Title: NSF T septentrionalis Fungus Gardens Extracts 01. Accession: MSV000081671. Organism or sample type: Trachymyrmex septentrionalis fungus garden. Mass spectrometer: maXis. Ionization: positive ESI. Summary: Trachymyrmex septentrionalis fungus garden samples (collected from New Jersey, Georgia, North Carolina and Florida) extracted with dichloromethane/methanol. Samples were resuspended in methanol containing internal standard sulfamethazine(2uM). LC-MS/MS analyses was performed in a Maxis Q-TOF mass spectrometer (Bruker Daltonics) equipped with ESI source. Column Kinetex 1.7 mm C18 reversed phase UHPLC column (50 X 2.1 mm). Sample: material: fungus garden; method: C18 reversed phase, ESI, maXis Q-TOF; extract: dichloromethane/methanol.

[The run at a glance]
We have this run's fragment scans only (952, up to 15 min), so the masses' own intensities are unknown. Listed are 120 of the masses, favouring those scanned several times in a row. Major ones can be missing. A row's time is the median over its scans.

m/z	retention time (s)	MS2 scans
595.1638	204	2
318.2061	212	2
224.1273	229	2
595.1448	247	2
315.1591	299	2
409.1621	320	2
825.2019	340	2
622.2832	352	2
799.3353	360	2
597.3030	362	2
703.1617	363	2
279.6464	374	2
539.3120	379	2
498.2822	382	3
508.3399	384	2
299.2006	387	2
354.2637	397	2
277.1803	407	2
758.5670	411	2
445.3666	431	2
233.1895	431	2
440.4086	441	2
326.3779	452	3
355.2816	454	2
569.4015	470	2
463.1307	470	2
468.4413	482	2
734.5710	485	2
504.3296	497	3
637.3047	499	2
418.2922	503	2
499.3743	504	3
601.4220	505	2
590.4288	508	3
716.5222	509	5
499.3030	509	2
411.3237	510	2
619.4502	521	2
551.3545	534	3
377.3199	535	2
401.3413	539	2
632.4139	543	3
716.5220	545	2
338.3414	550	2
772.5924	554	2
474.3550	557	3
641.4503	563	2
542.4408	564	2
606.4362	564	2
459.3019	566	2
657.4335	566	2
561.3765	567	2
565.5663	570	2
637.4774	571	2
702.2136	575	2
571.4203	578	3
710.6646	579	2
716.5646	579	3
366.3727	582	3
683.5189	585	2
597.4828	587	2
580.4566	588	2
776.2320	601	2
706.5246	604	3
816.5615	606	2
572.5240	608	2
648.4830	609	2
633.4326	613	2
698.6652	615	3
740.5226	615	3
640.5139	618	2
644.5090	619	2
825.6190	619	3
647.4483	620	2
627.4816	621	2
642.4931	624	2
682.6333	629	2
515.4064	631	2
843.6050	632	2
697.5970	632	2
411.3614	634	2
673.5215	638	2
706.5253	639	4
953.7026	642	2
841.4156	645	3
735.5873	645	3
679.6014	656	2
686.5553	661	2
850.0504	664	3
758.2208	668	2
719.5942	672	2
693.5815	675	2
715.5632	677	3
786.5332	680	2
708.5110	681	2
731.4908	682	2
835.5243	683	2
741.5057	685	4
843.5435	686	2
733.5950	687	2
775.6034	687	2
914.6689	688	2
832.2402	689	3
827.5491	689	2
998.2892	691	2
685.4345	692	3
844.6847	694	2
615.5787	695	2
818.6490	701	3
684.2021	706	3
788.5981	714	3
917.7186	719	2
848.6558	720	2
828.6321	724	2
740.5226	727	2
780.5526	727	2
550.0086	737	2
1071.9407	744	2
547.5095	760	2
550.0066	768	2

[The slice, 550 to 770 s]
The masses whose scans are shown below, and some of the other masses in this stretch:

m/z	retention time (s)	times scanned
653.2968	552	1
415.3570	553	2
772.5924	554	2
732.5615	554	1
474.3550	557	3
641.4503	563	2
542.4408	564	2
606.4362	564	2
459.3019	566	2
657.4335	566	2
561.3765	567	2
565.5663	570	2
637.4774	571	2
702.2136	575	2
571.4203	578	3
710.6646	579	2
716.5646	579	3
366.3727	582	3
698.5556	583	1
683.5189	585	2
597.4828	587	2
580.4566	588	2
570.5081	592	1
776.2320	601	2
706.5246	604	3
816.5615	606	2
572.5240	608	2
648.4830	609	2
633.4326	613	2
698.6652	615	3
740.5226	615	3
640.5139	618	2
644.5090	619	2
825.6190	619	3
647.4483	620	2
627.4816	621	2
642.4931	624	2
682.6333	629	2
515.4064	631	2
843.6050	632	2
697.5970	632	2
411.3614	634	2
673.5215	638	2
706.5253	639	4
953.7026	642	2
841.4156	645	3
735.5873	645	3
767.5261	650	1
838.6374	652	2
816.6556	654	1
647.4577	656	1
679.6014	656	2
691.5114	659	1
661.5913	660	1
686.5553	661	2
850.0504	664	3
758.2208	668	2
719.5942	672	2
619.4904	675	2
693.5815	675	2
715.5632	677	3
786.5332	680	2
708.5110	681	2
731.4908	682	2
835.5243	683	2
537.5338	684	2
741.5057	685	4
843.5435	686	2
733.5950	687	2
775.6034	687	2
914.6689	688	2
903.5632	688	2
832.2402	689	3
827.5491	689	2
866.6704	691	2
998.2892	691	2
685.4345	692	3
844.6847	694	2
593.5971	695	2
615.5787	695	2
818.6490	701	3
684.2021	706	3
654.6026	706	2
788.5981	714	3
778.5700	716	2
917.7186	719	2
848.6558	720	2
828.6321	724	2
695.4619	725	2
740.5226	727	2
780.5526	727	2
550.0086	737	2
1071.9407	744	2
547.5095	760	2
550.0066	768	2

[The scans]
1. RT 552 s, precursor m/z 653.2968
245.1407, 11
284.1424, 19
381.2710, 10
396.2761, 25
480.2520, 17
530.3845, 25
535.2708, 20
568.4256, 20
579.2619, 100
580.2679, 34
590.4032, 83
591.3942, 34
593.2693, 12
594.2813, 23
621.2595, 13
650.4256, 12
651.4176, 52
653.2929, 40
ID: Assigned product ions: 579.2619 C34H35N4O5+, 284.1424 C21H18N+. Ion formula probably C37H41N4O7+.

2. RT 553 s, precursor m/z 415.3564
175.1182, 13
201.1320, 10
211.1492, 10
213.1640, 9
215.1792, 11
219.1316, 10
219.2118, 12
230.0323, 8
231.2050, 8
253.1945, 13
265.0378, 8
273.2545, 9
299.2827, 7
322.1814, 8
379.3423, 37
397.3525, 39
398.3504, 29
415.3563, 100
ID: Ion formula probably C28H47O2+.

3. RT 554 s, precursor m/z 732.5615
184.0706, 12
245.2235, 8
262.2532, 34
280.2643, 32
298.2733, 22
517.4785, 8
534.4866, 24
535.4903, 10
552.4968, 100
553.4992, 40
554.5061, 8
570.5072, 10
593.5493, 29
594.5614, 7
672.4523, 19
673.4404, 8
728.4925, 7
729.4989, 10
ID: Peaks explained: 552.4968 C34H66NO4+, 280.2643 C18H34NO+, 262.2532 C18H32N+. C40H78NO10+; most likely C40H77NO10 as [M+H]+. No structure assigned. Likely class: Sphingolipids.

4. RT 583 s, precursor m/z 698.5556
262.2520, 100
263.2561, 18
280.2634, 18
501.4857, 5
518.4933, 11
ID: C40H76NO8+; most likely C40H75NO8 as [M+H]+. No structure assigned. Likely class: Sphingolipids.

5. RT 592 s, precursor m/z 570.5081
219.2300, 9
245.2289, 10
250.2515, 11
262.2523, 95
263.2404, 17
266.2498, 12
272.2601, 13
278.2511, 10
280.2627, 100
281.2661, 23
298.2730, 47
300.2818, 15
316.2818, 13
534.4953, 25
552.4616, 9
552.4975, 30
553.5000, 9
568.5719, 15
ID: Ion formula C34H68NO5+; adduct and structure open.

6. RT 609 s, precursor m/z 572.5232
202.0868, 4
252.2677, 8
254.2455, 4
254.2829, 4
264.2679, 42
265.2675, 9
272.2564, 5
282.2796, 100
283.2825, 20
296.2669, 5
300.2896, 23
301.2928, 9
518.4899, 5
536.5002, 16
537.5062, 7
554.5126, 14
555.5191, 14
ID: C34H70NO5+; most likely C34H69NO5 as [M+H]+. No structure assigned.

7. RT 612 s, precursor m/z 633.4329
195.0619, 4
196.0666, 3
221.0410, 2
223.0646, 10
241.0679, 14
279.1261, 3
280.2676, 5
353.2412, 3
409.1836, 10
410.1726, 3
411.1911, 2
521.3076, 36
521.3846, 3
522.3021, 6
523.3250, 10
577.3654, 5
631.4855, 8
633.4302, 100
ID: Fragment formulas: 521.3846 C31H53O6+, 521.3076 C27H46NaO8+, 409.1836 C19H30NaO8+, 241.0679 C9H14NaO6+, 221.0410 C9H10NaO5+, 195.0619 C8H12NaO4+. Ion formula probably C35H62NaO8+.
Ranked candidates for C35H62O8 [M+Na]+: CC(C)CCCCC1(CCCCCCC=CC2COC(C)(C)OC2(CC(=O)OC(C)(C)C)C(=O)OC(C)(C)C)OCCO1 0.10 | CCCCCCCC1(CCCCCCC=CC2COC(C)(C)OC2(CC(=O)OC(C)(C)C)C(=O)OC(C)(C)C)OCCO1 0.06 | CCCCCC1(CCCCCCCCC=CC2COC(C)(C)OC2(CC(=O)OC(C)(C)C)C(=O)OC(C)(C)C)OCCO1 0.04 | something else 0.80

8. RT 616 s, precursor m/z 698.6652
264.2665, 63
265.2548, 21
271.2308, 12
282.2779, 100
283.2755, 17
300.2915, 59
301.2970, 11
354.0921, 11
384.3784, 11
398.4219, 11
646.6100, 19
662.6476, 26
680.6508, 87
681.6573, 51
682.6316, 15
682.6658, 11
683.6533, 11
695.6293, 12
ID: C43H88NO5+; most likely C43H87NO5 as [M+H]+. No structure assigned.

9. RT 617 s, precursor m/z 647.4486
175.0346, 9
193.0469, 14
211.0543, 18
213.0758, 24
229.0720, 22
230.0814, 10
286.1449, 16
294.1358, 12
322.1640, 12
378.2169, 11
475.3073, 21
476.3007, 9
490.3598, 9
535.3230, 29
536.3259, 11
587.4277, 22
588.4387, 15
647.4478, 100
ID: Ion formula probably C36H64NaO8+. A better scan would help confirm this.

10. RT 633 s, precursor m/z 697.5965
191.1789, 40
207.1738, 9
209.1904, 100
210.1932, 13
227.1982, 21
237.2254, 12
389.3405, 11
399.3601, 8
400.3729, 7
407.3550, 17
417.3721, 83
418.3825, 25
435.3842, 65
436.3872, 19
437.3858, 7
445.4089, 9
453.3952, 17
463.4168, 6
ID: Fragment formulas: 435.3842 C28H51O3+, 209.1904 C14H25O+. C42H81O7+; most likely C42H80O7 as [M+H]+. No structure assigned.

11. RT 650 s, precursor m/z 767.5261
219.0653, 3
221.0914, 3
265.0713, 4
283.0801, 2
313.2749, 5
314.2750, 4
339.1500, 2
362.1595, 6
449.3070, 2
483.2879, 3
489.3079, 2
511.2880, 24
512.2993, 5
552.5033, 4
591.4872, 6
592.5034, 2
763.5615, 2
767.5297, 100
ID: Ion formula probably C41H76NaO11+. This ion alone may not settle the call.

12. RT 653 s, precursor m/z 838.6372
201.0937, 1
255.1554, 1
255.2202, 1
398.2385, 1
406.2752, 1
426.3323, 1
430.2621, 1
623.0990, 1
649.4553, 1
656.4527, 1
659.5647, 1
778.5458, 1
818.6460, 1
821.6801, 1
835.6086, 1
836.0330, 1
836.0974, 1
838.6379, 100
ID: Ion formula C46H89NNaO10+; adduct and structure open. This ion alone may not settle the call.

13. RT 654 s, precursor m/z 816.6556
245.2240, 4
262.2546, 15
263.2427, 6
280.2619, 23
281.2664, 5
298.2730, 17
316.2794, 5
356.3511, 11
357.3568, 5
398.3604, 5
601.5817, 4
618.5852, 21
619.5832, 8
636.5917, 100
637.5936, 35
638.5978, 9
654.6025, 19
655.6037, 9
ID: Fragment formulas: 654.6025 C40H80NO5+, 636.5917 C40H78NO4+, 280.2619 C18H34NO+. A weak lead: HexCer 40:1;O4, C46H89NO10, [M+H]+.

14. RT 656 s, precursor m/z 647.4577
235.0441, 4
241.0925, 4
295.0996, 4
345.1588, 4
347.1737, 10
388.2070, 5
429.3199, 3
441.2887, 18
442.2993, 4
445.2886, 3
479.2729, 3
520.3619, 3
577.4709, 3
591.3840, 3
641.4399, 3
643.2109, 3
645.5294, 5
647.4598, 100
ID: Ion formula C42H64O3P+; adduct and structure open. A better scan would help confirm this.

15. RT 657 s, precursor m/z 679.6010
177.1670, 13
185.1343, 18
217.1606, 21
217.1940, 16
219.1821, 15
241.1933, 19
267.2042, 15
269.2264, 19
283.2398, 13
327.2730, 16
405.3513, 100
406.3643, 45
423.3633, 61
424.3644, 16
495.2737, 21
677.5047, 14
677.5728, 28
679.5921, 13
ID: Ion formula probably C46H79O3+.

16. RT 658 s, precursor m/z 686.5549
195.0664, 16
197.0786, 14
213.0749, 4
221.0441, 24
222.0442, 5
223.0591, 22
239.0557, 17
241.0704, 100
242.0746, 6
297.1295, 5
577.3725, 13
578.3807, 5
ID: Ion formula probably C39H76NO8+. A better scan would help confirm this.

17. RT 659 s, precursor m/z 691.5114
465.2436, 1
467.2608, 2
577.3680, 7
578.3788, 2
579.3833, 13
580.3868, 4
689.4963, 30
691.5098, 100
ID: Ion formula probably C39H72NaO8+. This ion alone may not settle the call.

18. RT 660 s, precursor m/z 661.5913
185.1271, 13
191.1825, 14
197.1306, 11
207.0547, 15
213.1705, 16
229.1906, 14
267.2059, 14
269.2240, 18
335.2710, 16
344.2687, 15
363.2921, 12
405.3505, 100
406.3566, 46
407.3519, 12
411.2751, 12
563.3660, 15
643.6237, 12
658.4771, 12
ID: Ion formula probably C46H77O2+.

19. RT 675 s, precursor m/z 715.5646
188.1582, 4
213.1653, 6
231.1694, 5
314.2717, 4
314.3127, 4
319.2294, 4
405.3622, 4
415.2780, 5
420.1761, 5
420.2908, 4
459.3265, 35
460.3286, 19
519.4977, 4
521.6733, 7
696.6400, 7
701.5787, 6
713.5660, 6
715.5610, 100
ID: Ion formula probably C46H76NaO4+. A better scan would help confirm this.

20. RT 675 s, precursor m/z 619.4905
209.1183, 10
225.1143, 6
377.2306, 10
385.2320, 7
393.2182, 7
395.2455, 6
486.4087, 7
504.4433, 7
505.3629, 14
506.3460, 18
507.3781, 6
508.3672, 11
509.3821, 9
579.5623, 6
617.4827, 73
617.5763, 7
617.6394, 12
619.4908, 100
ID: Ion formula probably C38H67O6+. A better scan would help confirm this.

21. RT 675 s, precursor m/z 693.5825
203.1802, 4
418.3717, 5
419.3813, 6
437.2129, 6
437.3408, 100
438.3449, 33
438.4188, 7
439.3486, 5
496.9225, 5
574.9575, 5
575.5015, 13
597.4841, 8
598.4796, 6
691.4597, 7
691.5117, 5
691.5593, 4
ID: Assigned product ions: 575.5015 C37H67O4+, 437.3408 C30H45O2+. Ion formula probably C46H77O4+.

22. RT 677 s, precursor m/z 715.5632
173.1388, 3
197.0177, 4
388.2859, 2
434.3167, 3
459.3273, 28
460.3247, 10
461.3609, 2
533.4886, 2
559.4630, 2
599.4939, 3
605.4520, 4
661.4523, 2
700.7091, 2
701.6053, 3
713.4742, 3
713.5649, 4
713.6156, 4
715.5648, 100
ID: Ion formula probably C46H76NaO4+. A better scan would help confirm this.

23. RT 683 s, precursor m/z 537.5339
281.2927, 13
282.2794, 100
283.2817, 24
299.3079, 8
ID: C34H69N2O2+; most likely C34H68N2O2 as [M+H]+. No structure assigned. A better scan would help confirm this.
Ranked candidates for C34H68N2O2 [M+H]+: N-[2-(hexadecanoylamino)ethyl]hexadecanamide, CCCCCCCCCCCCCCCC(=O)NCCNC(=O)CCCCCCCCCCCCCCC 0.45 | something else 0.55

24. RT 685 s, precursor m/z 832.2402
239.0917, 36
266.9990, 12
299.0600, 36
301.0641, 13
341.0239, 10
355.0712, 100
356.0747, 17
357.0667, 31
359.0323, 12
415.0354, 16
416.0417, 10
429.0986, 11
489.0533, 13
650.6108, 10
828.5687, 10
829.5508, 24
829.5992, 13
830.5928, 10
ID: Reads as siloxane background ion. A better scan would help confirm this.

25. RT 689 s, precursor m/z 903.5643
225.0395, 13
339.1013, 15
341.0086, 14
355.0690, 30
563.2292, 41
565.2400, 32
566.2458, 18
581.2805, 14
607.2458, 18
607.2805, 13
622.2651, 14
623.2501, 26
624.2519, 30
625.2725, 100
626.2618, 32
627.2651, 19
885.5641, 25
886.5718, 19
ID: Ion formula probably C55H75N4O7+. A better scan would help confirm this.

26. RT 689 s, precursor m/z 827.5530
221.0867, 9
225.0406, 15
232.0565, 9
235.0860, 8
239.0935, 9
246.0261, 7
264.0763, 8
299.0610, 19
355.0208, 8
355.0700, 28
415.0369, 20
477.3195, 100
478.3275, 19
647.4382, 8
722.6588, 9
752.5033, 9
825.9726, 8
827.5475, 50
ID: Ion formula probably C44H80N2O10P+. This ion alone may not settle the call.

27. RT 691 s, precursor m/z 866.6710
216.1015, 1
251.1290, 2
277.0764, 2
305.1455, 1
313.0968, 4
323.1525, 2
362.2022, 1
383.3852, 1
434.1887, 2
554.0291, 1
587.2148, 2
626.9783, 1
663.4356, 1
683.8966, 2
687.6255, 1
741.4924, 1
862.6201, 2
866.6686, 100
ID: Ion formula probably C48H93NNaO10+. This ion alone may not settle the call.

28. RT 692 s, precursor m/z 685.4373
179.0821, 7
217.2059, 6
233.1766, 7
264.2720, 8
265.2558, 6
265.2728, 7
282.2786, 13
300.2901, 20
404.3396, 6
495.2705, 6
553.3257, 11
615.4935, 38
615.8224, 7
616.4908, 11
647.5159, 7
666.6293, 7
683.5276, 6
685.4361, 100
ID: Ion formula probably C42H63NaO4P+. A better scan would help confirm this.

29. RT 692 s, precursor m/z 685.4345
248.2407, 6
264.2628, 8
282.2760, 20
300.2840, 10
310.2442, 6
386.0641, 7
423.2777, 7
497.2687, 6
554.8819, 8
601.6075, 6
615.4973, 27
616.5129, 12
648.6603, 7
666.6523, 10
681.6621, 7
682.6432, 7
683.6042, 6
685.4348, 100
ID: Ion formula probably C42H63NaO4P+. A better scan would help confirm this.

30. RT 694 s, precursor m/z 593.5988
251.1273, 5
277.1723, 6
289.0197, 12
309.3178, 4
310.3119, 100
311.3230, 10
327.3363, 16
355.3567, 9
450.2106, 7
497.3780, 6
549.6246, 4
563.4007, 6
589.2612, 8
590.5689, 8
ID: Assigned product ions: 355.3567 C23H47O2+, 327.3363 C20H43N2O+. Ion formula probably C38H77N2O2+.

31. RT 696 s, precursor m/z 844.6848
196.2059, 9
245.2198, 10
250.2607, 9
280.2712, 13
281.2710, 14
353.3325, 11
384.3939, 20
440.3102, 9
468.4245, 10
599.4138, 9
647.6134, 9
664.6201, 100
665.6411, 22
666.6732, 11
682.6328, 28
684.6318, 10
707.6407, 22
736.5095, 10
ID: C48H94NO10+; most likely C48H93NO10 as [M+H]+. No structure assigned. Likely class: Sphingolipids.

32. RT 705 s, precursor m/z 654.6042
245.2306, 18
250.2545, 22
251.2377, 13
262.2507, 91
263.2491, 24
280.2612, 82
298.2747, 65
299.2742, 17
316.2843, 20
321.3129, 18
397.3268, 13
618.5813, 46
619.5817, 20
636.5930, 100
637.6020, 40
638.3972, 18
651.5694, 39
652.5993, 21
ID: Ion formula C40H80NO5+; adduct and structure open.

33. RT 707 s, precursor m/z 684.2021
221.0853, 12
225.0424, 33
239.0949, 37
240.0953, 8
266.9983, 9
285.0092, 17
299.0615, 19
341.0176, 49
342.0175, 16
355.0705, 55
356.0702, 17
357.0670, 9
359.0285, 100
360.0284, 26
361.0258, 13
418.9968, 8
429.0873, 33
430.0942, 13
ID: Reads as siloxane background ion.

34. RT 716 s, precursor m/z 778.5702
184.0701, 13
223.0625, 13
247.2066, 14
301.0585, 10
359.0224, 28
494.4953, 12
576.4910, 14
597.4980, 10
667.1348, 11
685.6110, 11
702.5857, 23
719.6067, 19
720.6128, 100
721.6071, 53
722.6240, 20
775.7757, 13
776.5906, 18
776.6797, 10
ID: Ion formula probably C45H81NO7P+. A better scan would help confirm this. Much of the strong signal is not assigned to this ion.

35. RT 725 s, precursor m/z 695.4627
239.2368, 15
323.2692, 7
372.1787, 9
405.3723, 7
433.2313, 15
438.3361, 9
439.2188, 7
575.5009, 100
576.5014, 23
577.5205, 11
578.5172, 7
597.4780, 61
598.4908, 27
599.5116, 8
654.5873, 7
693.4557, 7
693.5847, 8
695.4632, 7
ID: C37H69NaO8P+; most likely C37H69O8P as [M+Na]+. No structure assigned. Likely class: Glycerophospholipids.

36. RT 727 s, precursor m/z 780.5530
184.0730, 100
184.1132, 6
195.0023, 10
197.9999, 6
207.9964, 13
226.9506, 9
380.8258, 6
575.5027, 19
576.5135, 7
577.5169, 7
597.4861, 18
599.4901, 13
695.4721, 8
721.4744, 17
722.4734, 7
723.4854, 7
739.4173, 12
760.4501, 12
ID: Assigned product ions: 575.5027 C37H67O4+, 184.0730 C5H15NO4P+. C44H79NO8P+; most likely C44H78NO8P as [M+H]+. No structure assigned. Likely class: Glycerophospholipids.

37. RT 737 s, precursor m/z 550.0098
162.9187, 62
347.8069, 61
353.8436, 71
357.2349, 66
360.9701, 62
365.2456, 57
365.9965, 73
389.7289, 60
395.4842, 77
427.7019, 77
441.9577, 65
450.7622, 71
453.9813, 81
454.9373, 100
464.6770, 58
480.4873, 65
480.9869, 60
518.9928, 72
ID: Reads as inorganic or metal-containing ion.

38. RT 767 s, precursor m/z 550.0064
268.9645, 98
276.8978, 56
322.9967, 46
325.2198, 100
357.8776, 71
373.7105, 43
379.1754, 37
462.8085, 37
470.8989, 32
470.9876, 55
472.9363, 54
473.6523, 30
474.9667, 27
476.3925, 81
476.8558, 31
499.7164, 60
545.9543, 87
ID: Reads as inorganic or metal-containing ion.

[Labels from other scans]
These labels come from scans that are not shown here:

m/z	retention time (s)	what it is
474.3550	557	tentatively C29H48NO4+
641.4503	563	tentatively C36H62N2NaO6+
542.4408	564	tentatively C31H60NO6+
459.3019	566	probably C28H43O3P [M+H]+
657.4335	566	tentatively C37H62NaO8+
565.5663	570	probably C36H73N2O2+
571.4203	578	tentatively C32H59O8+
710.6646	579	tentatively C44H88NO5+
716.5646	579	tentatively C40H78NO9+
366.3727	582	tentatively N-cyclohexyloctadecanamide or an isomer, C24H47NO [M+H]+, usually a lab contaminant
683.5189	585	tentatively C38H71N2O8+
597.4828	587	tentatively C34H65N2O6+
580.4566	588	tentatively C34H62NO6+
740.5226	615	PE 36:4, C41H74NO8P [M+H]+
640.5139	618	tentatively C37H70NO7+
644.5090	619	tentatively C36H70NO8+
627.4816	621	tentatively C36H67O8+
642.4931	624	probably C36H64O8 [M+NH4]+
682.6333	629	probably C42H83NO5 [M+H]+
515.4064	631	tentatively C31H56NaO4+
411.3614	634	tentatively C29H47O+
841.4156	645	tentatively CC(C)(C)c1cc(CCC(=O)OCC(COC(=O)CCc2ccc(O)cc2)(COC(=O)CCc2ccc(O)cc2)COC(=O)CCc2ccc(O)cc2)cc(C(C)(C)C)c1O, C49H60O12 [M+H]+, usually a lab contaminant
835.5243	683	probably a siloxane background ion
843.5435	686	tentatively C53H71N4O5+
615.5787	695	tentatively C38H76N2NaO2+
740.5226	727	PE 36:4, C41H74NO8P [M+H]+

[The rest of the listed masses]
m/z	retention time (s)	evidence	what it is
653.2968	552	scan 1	tentatively C37H41N4O7+
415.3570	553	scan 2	tentatively C28H47O2+
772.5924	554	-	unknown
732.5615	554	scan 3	probably C40H77NO10 [M+H]+
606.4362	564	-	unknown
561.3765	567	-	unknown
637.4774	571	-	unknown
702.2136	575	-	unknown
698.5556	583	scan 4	probably C40H75NO8 [M+H]+
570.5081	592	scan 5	C34H68NO5+
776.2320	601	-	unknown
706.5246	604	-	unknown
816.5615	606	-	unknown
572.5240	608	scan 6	probably C34H69NO5 [M+H]+
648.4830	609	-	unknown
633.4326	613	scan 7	tentatively C35H62NaO8+
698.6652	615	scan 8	probably C43H87NO5 [M+H]+
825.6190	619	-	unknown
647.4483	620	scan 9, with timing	probably [M+Na]+ of the molecule that gives 642.4931 (C36H64O8)
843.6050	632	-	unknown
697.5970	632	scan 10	probably C42H80O7 [M+H]+
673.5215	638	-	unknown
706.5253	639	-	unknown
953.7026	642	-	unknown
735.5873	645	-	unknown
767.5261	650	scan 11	tentatively C41H76NaO11+
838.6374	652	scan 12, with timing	probably [M+Na]+ of the molecule that gives 816.6556 (tentatively HexCer 40:1;O4)
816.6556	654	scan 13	tentatively HexCer 40:1;O4, C46H89NO10 [M+H]+
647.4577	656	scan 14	probably C42H64O3P+
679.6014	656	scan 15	tentatively C46H79O3+
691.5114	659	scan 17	tentatively C39H72NaO8+
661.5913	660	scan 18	tentatively C46H77O2+
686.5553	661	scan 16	tentatively C39H76NO8+
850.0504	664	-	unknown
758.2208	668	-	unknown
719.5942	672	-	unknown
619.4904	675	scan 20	tentatively C38H67O6+
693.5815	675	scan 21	tentatively C46H77O4+
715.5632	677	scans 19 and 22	tentatively C46H76NaO4+
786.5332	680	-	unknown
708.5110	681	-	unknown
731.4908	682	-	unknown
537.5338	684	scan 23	probably C34H68N2O2 [M+H]+
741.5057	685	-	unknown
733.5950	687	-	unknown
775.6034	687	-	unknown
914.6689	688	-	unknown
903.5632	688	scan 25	tentatively C55H75N4O7+
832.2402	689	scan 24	probably a siloxane background ion
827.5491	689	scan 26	tentatively C44H80N2O10P+
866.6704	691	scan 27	tentatively C48H93NNaO10+
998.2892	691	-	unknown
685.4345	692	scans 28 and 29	tentatively C42H63NaO4P+
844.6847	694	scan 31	probably C48H93NO10 [M+H]+
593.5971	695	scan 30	tentatively C38H77N2O2+
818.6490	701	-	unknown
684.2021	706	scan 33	probably a siloxane background ion
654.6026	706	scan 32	probably C40H80NO5+
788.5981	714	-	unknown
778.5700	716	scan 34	tentatively C45H81NO7P+ (the spectrum may be mixed)
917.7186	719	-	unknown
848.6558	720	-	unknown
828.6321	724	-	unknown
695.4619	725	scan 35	probably C37H69O8P [M+Na]+
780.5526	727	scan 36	probably C44H78NO8P [M+H]+
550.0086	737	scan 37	probably an inorganic or metal-containing ion
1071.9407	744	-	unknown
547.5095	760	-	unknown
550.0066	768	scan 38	probably an inorganic or metal-containing ion

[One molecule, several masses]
- At 624 s, 2 masses probably come from one molecule, C36H64O8: 642.4931 [M+NH4]+ and 647.4483 [M+Na]+.
- At 654 s, 2 masses probably come from one molecule, tentatively HexCer 40:1;O4 (C46H89NO10): 816.6556 [M+H]+ and 838.6374 [M+Na]+.